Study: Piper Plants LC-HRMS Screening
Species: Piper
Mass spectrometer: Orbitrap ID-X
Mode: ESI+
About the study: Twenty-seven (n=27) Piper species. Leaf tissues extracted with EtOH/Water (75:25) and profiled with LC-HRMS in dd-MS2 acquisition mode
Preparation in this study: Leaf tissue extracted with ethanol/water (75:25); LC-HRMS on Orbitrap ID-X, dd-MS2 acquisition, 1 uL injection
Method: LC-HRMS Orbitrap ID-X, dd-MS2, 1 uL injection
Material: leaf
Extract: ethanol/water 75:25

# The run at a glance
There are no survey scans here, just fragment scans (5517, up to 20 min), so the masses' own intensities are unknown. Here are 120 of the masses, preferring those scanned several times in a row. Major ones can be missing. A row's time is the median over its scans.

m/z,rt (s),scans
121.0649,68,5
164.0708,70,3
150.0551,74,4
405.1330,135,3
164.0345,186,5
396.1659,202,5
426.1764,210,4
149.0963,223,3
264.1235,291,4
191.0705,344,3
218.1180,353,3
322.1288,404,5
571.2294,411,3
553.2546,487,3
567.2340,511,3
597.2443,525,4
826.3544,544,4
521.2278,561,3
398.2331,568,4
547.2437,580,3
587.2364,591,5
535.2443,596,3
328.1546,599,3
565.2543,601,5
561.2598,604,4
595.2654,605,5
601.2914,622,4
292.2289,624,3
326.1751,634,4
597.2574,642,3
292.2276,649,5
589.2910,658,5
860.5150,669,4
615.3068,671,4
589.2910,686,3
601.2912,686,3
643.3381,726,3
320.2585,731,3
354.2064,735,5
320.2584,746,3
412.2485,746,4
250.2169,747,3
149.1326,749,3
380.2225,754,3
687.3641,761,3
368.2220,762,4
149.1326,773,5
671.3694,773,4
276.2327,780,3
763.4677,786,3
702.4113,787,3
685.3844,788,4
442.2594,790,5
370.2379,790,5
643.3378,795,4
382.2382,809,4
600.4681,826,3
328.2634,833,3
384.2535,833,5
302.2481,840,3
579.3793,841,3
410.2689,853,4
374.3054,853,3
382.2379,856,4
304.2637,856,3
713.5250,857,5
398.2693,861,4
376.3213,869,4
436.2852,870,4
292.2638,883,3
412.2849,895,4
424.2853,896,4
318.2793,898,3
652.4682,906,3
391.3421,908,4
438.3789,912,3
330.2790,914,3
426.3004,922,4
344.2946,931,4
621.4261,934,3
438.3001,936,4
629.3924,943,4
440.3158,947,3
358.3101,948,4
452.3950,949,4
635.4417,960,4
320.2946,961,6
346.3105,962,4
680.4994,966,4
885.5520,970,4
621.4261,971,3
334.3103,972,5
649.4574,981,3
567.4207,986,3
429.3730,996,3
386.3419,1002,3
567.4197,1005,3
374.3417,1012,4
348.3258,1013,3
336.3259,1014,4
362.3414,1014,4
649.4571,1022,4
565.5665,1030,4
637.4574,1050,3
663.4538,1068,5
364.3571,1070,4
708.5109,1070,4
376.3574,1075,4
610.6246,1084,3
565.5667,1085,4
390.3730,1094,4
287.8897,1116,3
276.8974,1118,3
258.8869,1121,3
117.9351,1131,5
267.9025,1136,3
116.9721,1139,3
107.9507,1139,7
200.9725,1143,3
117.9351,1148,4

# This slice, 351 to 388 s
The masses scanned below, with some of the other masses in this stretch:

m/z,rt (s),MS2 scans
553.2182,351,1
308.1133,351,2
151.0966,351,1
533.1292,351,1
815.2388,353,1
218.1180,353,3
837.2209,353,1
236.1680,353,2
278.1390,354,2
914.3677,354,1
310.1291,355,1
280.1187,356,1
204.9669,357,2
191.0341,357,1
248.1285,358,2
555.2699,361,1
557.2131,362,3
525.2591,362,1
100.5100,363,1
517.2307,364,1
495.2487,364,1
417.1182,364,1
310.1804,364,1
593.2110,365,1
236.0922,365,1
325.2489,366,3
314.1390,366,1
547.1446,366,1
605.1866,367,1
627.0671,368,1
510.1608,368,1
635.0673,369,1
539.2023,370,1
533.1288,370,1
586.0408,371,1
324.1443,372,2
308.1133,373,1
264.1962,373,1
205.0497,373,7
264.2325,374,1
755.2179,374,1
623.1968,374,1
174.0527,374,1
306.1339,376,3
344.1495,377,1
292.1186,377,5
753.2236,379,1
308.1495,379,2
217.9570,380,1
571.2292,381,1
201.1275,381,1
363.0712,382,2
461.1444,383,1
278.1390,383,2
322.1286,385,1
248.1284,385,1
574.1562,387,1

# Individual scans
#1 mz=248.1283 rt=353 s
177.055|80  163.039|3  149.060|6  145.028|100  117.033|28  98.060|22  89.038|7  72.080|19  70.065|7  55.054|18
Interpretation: Level 3: related to the [M+H]+ ion of Feruloylputrescine, COc1cc(C=CC(=O)NCCCCN)ccc1O, with -H3N (-17.0265 Da). That gives C14H18NO3+. Probably ammonia lost, in the source or from an ammonium adduct; the site is not known. The link is tentative.
Peak assignments: m/z 55.054 C4H7+ (loss of C10H11NO3) | m/z 72.080 C4H10N+ (loss of C10H8O3) | m/z 89.038 C7H5+ (loss of C7H13NO3) | m/z 98.060 C5H8NO+ (loss of C9H10O2) | m/z 117.033 C8H5O+ (loss of C6H13NO2) | m/z 145.028 C9H5O2+ (loss of C5H13NO) | m/z 149.060 C9H9O2+ (loss of C5H9NO) | m/z 177.055 C10H9O3+ (loss of C4H9N)

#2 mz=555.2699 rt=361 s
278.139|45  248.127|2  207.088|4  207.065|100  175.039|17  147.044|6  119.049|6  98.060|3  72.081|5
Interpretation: Low-mass fragments fit 72.081 C4H10N+. Tentative formulas, best first: C30H39N2O8+ 0.32. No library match.

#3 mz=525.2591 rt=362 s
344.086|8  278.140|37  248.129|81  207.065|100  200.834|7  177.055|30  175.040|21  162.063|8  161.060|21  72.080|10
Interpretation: Low-mass fragments fit 72.080 C4H10N+. No confident formula. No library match.

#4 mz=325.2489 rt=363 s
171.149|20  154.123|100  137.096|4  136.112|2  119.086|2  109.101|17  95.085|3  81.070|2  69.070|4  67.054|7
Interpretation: C18H33N2O3+; most likely C18H32N2O3 as [M+H]+. No structure assigned. (p = 0.86).
Peak assignments: m/z 67.054 C5H7+ | m/z 69.070 C5H9+ | m/z 109.101 C8H13+ | m/z 137.096 C9H13O+ (loss of C9H20N2O2) | m/z 154.123 C9H16NO+ (loss of C9H17NO2) | m/z 171.149 C9H19N2O+ (loss of C9H14O2)

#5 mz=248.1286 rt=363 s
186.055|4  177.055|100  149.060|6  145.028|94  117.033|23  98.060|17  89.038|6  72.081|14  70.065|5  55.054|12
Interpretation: Composition C14H18NO3+; not identified further. (p = 1.00). Likely class: Cinnamic acids and derivatives.
Peak assignments: m/z 55.054 C4H7+ (loss of C10H11NO3) | m/z 70.065 C4H8N+ (loss of C10H10O3) | m/z 72.081 C4H10N+ (loss of C10H8O3) | m/z 89.038 C7H5+ (loss of C7H13NO3) | m/z 98.060 C5H8NO+ (loss of C9H10O2) | m/z 117.033 C8H5O+ (loss of C6H13NO2) | m/z 145.028 C9H5O2+ (loss of C5H13NO) | m/z 149.060 C9H9O2+ (loss of C5H9NO) | m/z 177.055 C10H9O3+ (loss of C4H9N) | m/z 186.055 C11H8NO2+

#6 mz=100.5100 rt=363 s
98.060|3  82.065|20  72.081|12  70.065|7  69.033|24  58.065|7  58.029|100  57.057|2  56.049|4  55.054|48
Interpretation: No confident formula. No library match.

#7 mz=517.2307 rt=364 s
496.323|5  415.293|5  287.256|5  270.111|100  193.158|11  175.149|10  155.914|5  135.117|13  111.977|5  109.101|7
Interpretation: Composition C28H34N2NaO6+; not identified further. Another ion of the same compound would help confirm this. (p = 0.96).
Peak assignments: m/z 109.101 C8H13+ | m/z 135.117 C10H15+ | m/z 175.149 C13H19+ | m/z 193.158 C13H21O+ | m/z 270.111 C14H17NNaO3+

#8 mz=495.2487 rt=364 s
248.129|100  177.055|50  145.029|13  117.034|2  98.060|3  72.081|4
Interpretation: Composition C28H35N2O6+; not identified further. (p = 0.98). Likely class: Cinnamic acids and derivatives.
Peak assignments: m/z 145.029 C9H5O2+ | m/z 177.055 C10H9O3+ | m/z 248.129 C14H18NO3+

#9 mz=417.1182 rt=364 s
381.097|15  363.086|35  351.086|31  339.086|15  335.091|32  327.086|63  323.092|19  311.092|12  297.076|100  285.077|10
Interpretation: C21H21O9+; most likely C21H20O9 as [M+H]+. No structure assigned. (p = 1.00). Likely class: Flavonoids.
Structure candidates for C21H20O9 [M+H]+, most likely first: COc1ccc(-c2cc(=O)c3c(O)c(C4OCC(O)C(O)C4O)c(O)cc3o2)cc1 (in silico): 0.12 | something else: 0.88
Peak assignments: m/z 285.077 C16H13O5+ (loss of C5H8O4) | m/z 297.076 C17H13O5+ (loss of C4H8O4) | m/z 311.092 C18H15O5+ (loss of C3H6O4) | m/z 323.092 C19H15O5+ (loss of C2H6O4) | m/z 327.086 C18H15O6+ (loss of C3H6O3) | m/z 335.091 C20H15O5+ | m/z 339.086 C19H15O6+ (loss of C2H6O3) | m/z 351.086 C20H15O6+ | m/z 363.086 C21H15O6+ (loss of 3 H2O) | m/z 381.097 C21H17O7+ (loss of 2 H2O)

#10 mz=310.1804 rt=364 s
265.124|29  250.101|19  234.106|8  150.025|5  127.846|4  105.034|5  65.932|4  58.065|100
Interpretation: Tentative formulas, best first: C20H24NO2+ 0.76. If C20H24NO2+: assigned product ions: 105.034 C7H5O+, 58.065 C3H8N+. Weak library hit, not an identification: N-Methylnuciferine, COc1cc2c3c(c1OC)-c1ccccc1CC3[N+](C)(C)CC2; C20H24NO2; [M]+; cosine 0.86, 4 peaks.

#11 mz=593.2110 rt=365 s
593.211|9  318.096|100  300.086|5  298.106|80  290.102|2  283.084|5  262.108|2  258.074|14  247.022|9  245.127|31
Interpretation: Tentative formulas, best first: C29H34N2NaO10+ 0.37. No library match.

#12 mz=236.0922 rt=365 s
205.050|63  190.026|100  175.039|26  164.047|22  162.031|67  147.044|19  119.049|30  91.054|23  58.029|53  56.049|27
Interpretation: C12H14NO4+; most likely C12H13NO4 as [M+H]+. No structure assigned. (p = 0.98).
Structure candidates for C12H13NO4 [M+H]+, most likely first: CNC(=O)C=Cc1cc2c(cc1OC)OCO2 (in silico): 0.13 | something else: 0.87
Peak assignments: m/z 56.049 C3H6N+ (loss of C9H8O4) | m/z 58.029 C2H4NO+ (loss of C10H10O3) | m/z 91.054 C7H7+ (loss of C5H7NO4) | m/z 119.049 C8H7O+ (loss of C4H7NO3) | m/z 147.044 C9H7O2+ (loss of C3H7NO2) | m/z 162.031 C9H6O3+• | m/z 164.047 C9H8O3+• | m/z 175.039 C10H7O3+ (loss of C2H7NO) | m/z 190.026 C10H6O4+• | m/z 205.050 C11H9O4+ (loss of CH5N)

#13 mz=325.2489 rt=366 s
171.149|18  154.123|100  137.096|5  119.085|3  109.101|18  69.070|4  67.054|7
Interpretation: C18H33N2O3+; most likely C18H32N2O3 as [M+H]+. No structure assigned. (p = 0.86).
Peak assignments: m/z 67.054 C5H7+ | m/z 109.101 C8H13+ | m/z 137.096 C9H13O+ (loss of C9H20N2O2) | m/z 154.123 C9H16NO+ (loss of C9H17NO2) | m/z 171.149 C9H19N2O+ (loss of C9H14O2)

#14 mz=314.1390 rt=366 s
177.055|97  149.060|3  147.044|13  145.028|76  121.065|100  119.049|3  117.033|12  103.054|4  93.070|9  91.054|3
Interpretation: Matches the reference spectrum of feruloyltyramine. Formula C18H19NO4, ion [M+H]+, structure COc1cc(C=CC(=O)NCCc2ccc(O)cc2)ccc1O. (Benzenoids > Phenols).
Peak assignments: m/z 91.054 C7H7+ benzyl/tropylium | m/z 93.070 C7H9+ | m/z 103.054 C8H7+ | m/z 117.033 C8H5O+ (loss of C10H15NO3) | m/z 121.065 C8H9O+ (*CCc1ccc(O)cc1) | m/z 145.028 C9H5O2+ (loss of C9H15NO2) | m/z 147.044 C9H7O2+ coumaroyl acylium | m/z 149.060 C9H9O2+ (*C=Cc1ccc(O)c(OC)c1) | m/z 177.055 C10H9O3+ feruloyl acylium

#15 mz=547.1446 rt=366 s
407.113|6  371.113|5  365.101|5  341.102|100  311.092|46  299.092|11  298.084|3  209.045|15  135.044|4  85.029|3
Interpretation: C26H27O13+; most likely C26H26O13 as [M+H]+. No structure assigned. (p = 0.98). Likely class: Flavonoids.
Peak assignments: m/z 135.044 C8H7O2+ | m/z 209.045 C10H9O5+ | m/z 299.092 C17H15O5+ | m/z 311.092 C18H15O5+ | m/z 341.102 C19H17O6+ | m/z 365.101 C21H17O6+ (loss of C5H10O7) | m/z 371.113 C20H19O7+ (loss of C6H8O6) | m/z 407.113 C23H19O7+ (loss of C3H8O6)

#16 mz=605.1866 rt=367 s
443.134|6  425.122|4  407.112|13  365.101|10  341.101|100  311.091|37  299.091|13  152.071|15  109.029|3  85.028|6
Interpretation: C29H33O14+; most likely C29H32O14 as [M+H]+. No structure assigned. (p = 0.95). Likely class: Flavonoids.
Peak assignments: m/z 85.028 C4H5O2+ | m/z 299.091 C17H15O5+ | m/z 311.091 C18H15O5+ | m/z 341.101 C19H17O6+ | m/z 365.101 C21H17O6+ | m/z 407.112 C23H19O7+ (loss of C6H14O7) | m/z 443.134 C23H23O9+ (loss of C6H10O5)

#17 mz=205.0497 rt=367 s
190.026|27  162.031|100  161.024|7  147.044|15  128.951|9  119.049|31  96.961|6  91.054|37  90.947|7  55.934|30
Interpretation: Composition C11H9O4+; not identified further. May be an in-source fragment. (p = 1.00).
Peak assignments: m/z 91.054 C7H7+ (loss of C4H2O4) | m/z 119.049 C8H7O+ (loss of C3H2O3) | m/z 147.044 C9H7O2+ (loss of C2H2O2) | m/z 161.024 C9H5O3+ (loss of C2H4O) | m/z 162.031 C9H6O3+• | m/z 190.026 C10H6O4+•

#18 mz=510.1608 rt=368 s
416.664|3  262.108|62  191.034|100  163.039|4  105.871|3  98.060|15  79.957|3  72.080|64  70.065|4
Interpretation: Composition C23H28NO12+; not identified further. (p = 0.96). Likely class: Cinnamic acids and derivatives.
Peak assignments: m/z 72.080 C4H10N+ | m/z 98.060 C5H8NO+ | m/z 163.039 C9H7O3+ | m/z 191.034 C10H7O4+ | m/z 262.108 C14H16NO4+

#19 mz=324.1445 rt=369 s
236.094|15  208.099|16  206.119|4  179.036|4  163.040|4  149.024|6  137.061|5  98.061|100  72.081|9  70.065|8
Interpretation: Composition C16H22NO6+; not identified further. Another ion of the same compound would help confirm this. (p = 0.95).
Peak assignments: m/z 70.065 C4H8N+ | m/z 72.081 C4H10N+ | m/z 98.061 C5H8NO+

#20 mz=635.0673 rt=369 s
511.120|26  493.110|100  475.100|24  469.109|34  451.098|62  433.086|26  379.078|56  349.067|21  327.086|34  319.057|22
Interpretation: Best ion formula, uncertain: C25H24NaO16S+. (p = 0.59).
Peak assignments: m/z 327.086 C18H15O6+ | m/z 379.078 C19H16NaO7+ | m/z 451.098 C22H20NaO9+ (loss of C3H4O7S) | m/z 469.109 C22H22NaO10+ (loss of C3H2O6S) | m/z 475.100 C24H20NaO9+ (loss of CH4O7S) | m/z 493.110 C24H22NaO10+ (loss of CH2O6S) | m/z 511.120 C24H24NaO11+ (loss of CO5S)

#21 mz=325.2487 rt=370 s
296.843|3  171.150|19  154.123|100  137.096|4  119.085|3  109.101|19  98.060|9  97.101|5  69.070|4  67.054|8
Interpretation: C18H33N2O3+; most likely C18H32N2O3 as [M+H]+. No structure assigned. (p = 0.85).
Peak assignments: m/z 67.054 C5H7+ | m/z 69.070 C5H9+ | m/z 97.101 C7H13+ | m/z 98.060 C5H8NO+ | m/z 109.101 C8H13+ | m/z 137.096 C9H13O+ (loss of C9H20N2O2) | m/z 154.123 C9H16NO+ (loss of C9H17NO2) | m/z 171.150 C9H19N2O+ (loss of C9H14O2)

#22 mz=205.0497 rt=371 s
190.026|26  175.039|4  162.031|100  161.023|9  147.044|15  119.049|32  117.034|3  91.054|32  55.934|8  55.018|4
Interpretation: Composition C11H9O4+; not identified further. (p = 1.00).
Peak assignments: m/z 91.054 C7H7+ (loss of C4H2O4) | m/z 119.049 C8H7O+ (loss of C3H2O3) | m/z 147.044 C9H7O2+ (loss of C2H2O2) | m/z 161.023 C9H5O3+ (loss of C2H4O) | m/z 162.031 C9H6O3+• | m/z 190.026 C10H6O4+•

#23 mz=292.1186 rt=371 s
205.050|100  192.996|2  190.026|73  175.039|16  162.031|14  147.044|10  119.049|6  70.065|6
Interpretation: Composition C15H18NO5+; not identified further. (p = 0.98).
Peak assignments: m/z 70.065 C4H8N+ | m/z 119.049 C8H7O+ (loss of C7H11NO4) | m/z 147.044 C9H7O2+ (loss of C6H11NO3) | m/z 162.031 C9H6O3+• | m/z 175.039 C10H7O3+ (loss of C5H11NO2) | m/z 190.026 C10H6O4+• | m/z 205.050 C11H9O4+ (loss of C4H9NO)

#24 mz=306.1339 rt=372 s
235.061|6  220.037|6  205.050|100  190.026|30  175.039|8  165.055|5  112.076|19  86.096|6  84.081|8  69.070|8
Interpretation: Composition C16H20NO5+; not identified further. (p = 0.99).
Peak assignments: m/z 69.070 C5H9+ | m/z 84.081 C5H10N+ | m/z 86.096 C5H12N+ | m/z 112.076 C6H10NO+ (loss of C10H10O4) | m/z 165.055 C9H9O3+ (loss of C7H11NO2) | m/z 175.039 C10H7O3+ (loss of C6H13NO2) | m/z 190.026 C10H6O4+• | m/z 205.050 C11H9O4+ (loss of C5H11NO) | m/z 235.061 C12H11O5+ (loss of C4H9N)

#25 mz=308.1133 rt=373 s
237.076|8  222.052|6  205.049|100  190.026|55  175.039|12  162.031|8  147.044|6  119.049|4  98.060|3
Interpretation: Composition C15H18NO6+; not identified further. (p = 0.99).
Peak assignments: m/z 147.044 C9H7O2+ (loss of C6H11NO4) | m/z 175.039 C10H7O3+ (loss of C5H11NO3) | m/z 190.026 C10H6O4+• | m/z 205.049 C11H9O4+ (loss of C4H9NO2) | m/z 237.076 C12H13O5+ (loss of C3H5NO)

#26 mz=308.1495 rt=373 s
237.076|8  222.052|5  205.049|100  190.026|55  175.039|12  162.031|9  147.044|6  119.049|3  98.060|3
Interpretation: Composition C16H22NO5+; not identified further. (p = 0.99).
Peak assignments: m/z 147.044 C9H7O2+ (loss of C7H15NO3) | m/z 175.039 C10H7O3+ (loss of C6H15NO2) | m/z 190.026 C10H6O4+• | m/z 205.049 C11H9O4+ (loss of C5H13NO) | m/z 237.076 C12H13O5+ (loss of C4H9N)

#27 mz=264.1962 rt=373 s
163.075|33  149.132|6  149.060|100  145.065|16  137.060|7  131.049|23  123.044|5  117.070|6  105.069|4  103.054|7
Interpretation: Composition C16H26NO2+; not identified further. (p = 1.00).
Peak assignments: m/z 103.054 C8H7+ (loss of C8H19NO2) | m/z 105.069 C8H9+ (loss of C8H17NO2) | m/z 117.070 C9H9+ (loss of C7H17NO2) | m/z 123.044 C7H7O2+ (loss of C9H19N) | m/z 131.049 C9H7O+ | m/z 137.060 C8H9O2+ (loss of C8H17N) | m/z 145.065 C10H9O+ | m/z 149.060 C9H9O2+ (loss of C7H17N) | m/z 149.132 C11H17+ (loss of C5H9NO2) | m/z 163.075 C10H11O2+ (loss of C6H15N)

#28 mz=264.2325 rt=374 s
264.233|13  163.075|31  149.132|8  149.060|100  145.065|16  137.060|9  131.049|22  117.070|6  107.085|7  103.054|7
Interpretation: Composition C17H30NO+; not identified further. A better scan would help confirm this. Some main peaks are unassigned, so the spectrum may be mixed.

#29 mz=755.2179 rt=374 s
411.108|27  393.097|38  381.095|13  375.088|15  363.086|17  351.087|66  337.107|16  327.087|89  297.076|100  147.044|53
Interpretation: C37H39O17+; most likely C37H38O17 as [M+H]+. No structure assigned. (p = 0.96). Likely class: Flavonoids.
Structure candidates for C37H38O17 [M+H]+, most likely first: COc1cc2oc(-c3ccc(O)cc3)cc(=O)c2c(O)c1C1OC(CO)C(O)C(O)C1OC1OC(COC(=O)C=Cc2ccc(O)cc2)C(O)C(O)C1O: 0.18 | something else: 0.82
Peak assignments: m/z 147.044 C9H7O2+ | m/z 297.076 C17H13O5+ | m/z 327.087 C18H15O6+ | m/z 337.107 C20H17O5+ | m/z 351.087 C20H15O6+ | m/z 363.086 C21H15O6+ | m/z 393.097 C22H17O7+ | m/z 411.108 C22H19O8+

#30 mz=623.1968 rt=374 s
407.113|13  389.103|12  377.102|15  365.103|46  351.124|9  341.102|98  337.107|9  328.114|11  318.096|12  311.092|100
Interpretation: Tentatively COc1ccc(-c2cc(=O)c3c(O)c(C4OC(CO)C(O)C(O)C4OC4OC(CO)C(O)C(O)C4O)c(OC)cc3o2)cc1 or a related isomer (C29H34O15, [M+H]+). (p = 0.52). Likely class: Flavonoids.
Peak assignments: m/z 311.092 C18H15O5+ | m/z 318.096 C13H18O9+• | m/z 328.114 C15H20O8+• | m/z 337.107 C20H17O5+ | m/z 341.102 C19H17O6+ | m/z 351.124 C21H19O5+ | m/z 365.103 C21H17O6+

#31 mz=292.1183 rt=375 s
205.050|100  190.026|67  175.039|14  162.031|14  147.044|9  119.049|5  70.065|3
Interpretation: Composition C15H18NO5+; not identified further. (p = 0.98).
Peak assignments: m/z 119.049 C8H7O+ (loss of C7H11NO4) | m/z 147.044 C9H7O2+ (loss of C6H11NO3) | m/z 162.031 C9H6O3+• | m/z 175.039 C10H7O3+ (loss of C5H11NO2) | m/z 190.026 C10H6O4+• | m/z 205.050 C11H9O4+ (loss of C4H9NO)

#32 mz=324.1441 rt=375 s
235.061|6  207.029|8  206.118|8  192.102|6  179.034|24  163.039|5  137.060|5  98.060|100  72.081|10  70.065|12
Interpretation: C16H22NO6+; most likely C16H21NO6 as [M+H]+. No structure assigned. (p = 0.86).
Peak assignments: m/z 70.065 C4H8N+ | m/z 72.081 C4H10N+ | m/z 98.060 C5H8NO+ | m/z 137.060 C8H9O2+ (loss of C8H13NO4) | m/z 163.039 C9H7O3+ (loss of C7H15NO3) | m/z 179.034 C9H7O4+ (loss of C7H15NO2) | m/z 192.102 C11H14NO2+ (loss of C5H8O4) | m/z 206.118 C12H16NO2+ (loss of C4H6O4) | m/z 207.029 C10H7O5+ (loss of C6H15NO) | m/z 235.061 C12H11O5+ (loss of C4H11NO)

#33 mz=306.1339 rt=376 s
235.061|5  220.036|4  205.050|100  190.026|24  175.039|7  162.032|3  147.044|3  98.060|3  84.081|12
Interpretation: Composition C16H20NO5+; not identified further. (p = 0.99).
Peak assignments: m/z 84.081 C5H10N+ | m/z 175.039 C10H7O3+ (loss of C6H13NO2) | m/z 190.026 C10H6O4+• | m/z 205.050 C11H9O4+ (loss of C5H11NO) | m/z 235.061 C12H11O5+ (loss of C4H9N)

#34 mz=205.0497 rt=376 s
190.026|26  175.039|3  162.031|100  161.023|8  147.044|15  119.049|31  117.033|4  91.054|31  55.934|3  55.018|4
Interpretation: Composition C11H9O4+; not identified further. (p = 1.00).
Peak assignments: m/z 55.018 C3H3O+ (loss of C8H6O3) | m/z 91.054 C7H7+ (loss of C4H2O4) | m/z 119.049 C8H7O+ (loss of C3H2O3) | m/z 147.044 C9H7O2+ (loss of C2H2O2) | m/z 161.023 C9H5O3+ (loss of C2H4O) | m/z 162.031 C9H6O3+• | m/z 190.026 C10H6O4+•

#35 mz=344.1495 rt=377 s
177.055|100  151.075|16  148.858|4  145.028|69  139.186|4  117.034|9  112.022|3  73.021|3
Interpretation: Composition C19H22NO5+; not identified further. (p = 1.00). Likely class: Cinnamic acids and derivatives.
Peak assignments: m/z 117.034 C8H5O+ | m/z 145.028 C9H5O2+ (loss of C10H17NO3) | m/z 151.075 C9H11O2+ (loss of C10H11NO3) | m/z 177.055 C10H9O3+ (loss of C9H13NO2)

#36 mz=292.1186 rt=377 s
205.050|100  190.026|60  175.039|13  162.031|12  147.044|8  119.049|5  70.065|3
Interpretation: Composition C15H18NO5+; not identified further. (p = 0.98).
Peak assignments: m/z 119.049 C8H7O+ (loss of C7H11NO4) | m/z 147.044 C9H7O2+ (loss of C6H11NO3) | m/z 162.031 C9H6O3+• | m/z 175.039 C10H7O3+ (loss of C5H11NO2) | m/z 190.026 C10H6O4+• | m/z 205.050 C11H9O4+ (loss of C4H9NO)

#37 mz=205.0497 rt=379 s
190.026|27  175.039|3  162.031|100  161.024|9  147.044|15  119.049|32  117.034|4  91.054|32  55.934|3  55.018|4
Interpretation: Composition C11H9O4+; not identified further. (p = 1.00).
Peak assignments: m/z 55.018 C3H3O+ (loss of C8H6O3) | m/z 91.054 C7H7+ (loss of C4H2O4) | m/z 119.049 C8H7O+ (loss of C3H2O3) | m/z 147.044 C9H7O2+ (loss of C2H2O2) | m/z 161.024 C9H5O3+ (loss of C2H4O) | m/z 162.031 C9H6O3+• | m/z 190.026 C10H6O4+•

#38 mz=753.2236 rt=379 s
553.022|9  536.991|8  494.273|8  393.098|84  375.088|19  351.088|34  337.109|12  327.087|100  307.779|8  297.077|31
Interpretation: C34H41O19+; most likely C34H40O19 as [M+H]+. No structure assigned.

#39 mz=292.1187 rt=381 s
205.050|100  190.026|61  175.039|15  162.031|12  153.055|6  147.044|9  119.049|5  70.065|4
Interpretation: Composition C15H18NO5+; not identified further. (p = 0.98).
Peak assignments: m/z 70.065 C4H8N+ | m/z 119.049 C8H7O+ (loss of C7H11NO4) | m/z 147.044 C9H7O2+ (loss of C6H11NO3) | m/z 153.055 C8H9O3+ (loss of C7H9NO2) | m/z 162.031 C9H6O3+• | m/z 175.039 C10H7O3+ (loss of C5H11NO2) | m/z 190.026 C10H6O4+• | m/z 205.050 C11H9O4+ (loss of C4H9NO)

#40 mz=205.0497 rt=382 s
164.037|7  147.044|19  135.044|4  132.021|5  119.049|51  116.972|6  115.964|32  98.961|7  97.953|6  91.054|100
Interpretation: Composition C11H9O4+; not identified further. (p = 0.99).
Peak assignments: m/z 91.054 C7H7+ (loss of C4H2O4) | m/z 119.049 C8H7O+ (loss of C3H2O3) | m/z 135.044 C8H7O2+ (loss of C3H2O2) | m/z 147.044 C9H7O2+ (loss of C2H2O2)

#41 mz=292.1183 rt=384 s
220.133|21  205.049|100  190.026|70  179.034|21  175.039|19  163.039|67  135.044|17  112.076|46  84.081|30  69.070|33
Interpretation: C15H18NO5+; most likely C15H17NO5 as [M+H]+. No structure assigned. (p = 0.85).
Peak assignments: m/z 69.070 C5H9+ | m/z 84.081 C5H10N+ | m/z 112.076 C6H10NO+ (loss of C9H8O4) | m/z 135.044 C8H7O2+ (loss of C7H11NO3) | m/z 163.039 C9H7O3+ (loss of C6H11NO2) | m/z 175.039 C10H7O3+ (loss of C5H11NO2) | m/z 179.034 C9H7O4+ (loss of C6H11NO) | m/z 190.026 C10H6O4+• | m/z 205.049 C11H9O4+ (loss of C4H9NO) | m/z 220.133 C13H18NO2+ (loss of C2O3)

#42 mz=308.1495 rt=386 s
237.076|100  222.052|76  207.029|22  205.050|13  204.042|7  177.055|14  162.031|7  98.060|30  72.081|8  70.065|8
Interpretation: Composition C16H22NO5+; not identified further. (p = 1.00). Likely class: Cinnamic acids and derivatives.
Peak assignments: m/z 70.065 C4H8N+ | m/z 72.081 C4H10N+ | m/z 98.060 C5H8NO+ | m/z 177.055 C10H9O3+ (loss of C6H13NO2) | m/z 205.050 C11H9O4+ (loss of C5H13NO) | m/z 207.029 C10H7O5+ (loss of C6H15N) | m/z 222.052 C11H10O5+• | m/z 237.076 C12H13O5+ (loss of C4H9N)

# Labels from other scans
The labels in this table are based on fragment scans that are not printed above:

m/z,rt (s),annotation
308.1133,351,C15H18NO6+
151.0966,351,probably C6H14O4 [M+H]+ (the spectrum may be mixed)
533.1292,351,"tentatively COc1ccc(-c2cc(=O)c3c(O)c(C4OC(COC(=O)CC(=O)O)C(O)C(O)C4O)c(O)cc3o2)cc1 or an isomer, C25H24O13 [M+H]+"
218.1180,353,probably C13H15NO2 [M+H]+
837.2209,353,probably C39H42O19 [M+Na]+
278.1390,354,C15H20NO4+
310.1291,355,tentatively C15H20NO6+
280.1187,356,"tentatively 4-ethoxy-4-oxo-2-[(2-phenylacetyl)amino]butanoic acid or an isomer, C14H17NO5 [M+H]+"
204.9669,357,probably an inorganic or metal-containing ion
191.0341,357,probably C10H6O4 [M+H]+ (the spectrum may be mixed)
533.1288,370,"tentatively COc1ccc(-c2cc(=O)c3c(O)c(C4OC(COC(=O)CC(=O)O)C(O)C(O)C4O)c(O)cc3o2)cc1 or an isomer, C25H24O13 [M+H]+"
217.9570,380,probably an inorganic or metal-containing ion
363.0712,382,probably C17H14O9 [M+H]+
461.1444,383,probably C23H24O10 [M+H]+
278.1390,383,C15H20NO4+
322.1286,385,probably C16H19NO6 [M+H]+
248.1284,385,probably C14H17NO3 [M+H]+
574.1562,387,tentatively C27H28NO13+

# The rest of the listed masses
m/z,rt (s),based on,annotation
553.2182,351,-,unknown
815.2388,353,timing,probably [M+H]+ of the molecule that gives 837.2209 (C39H42O19)
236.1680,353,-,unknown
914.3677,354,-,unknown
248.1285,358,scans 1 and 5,C14H18NO3+
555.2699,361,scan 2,unknown
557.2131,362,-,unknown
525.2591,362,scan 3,unknown
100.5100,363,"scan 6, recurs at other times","unknown (perhaps background, or a peak's tail)"
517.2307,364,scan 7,probably C28H34N2NaO6+
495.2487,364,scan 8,C28H35N2O6+
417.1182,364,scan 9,probably C21H20O9 [M+H]+
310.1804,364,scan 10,unknown
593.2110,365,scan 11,unknown
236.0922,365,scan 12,probably C12H13NO4 [M+H]+
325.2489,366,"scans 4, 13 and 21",probably C18H32N2O3 [M+H]+
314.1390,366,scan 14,"putatively feruloyltyramine, C18H19NO4 [M+H]+"
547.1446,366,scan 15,probably C26H26O13 [M+H]+
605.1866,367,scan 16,probably C29H32O14 [M+H]+
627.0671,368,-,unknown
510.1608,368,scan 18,C23H28NO12+
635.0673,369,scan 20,tentatively C25H24NaO16S+
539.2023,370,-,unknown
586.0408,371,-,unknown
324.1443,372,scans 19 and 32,probably C16H21NO6 [M+H]+
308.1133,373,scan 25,C15H18NO6+
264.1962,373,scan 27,C16H26NO2+
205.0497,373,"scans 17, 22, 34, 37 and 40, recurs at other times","C11H9O4+ (perhaps background, or a peak's tail)"
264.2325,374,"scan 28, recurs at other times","probably C17H30NO+ (the spectrum may be mixed) (perhaps background, or a peak's tail)"
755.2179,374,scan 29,probably C37H38O17 [M+H]+
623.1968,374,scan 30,"tentatively COc1ccc(-c2cc(=O)c3c(O)c(C4OC(CO)C(O)C(O)C4OC4OC(CO)C(O)C(O)C4O)c(OC)cc3o2)cc1 or an isomer, C29H34O15 [M+H]+"
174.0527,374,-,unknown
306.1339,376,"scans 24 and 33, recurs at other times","C16H20NO5+ (perhaps background, or a peak's tail)"
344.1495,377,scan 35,C19H22NO5+
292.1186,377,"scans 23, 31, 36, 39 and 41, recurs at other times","probably C15H17NO5 [M+H]+ (perhaps background, or a peak's tail)"
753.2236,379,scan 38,probably C34H40O19 [M+H]+
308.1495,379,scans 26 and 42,C16H22NO5+
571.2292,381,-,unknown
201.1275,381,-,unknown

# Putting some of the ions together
- At 353 s, 2 masses probably come from one molecule, C39H42O19: 837.2209 [M+Na]+ and 815.2388 [M+H]+.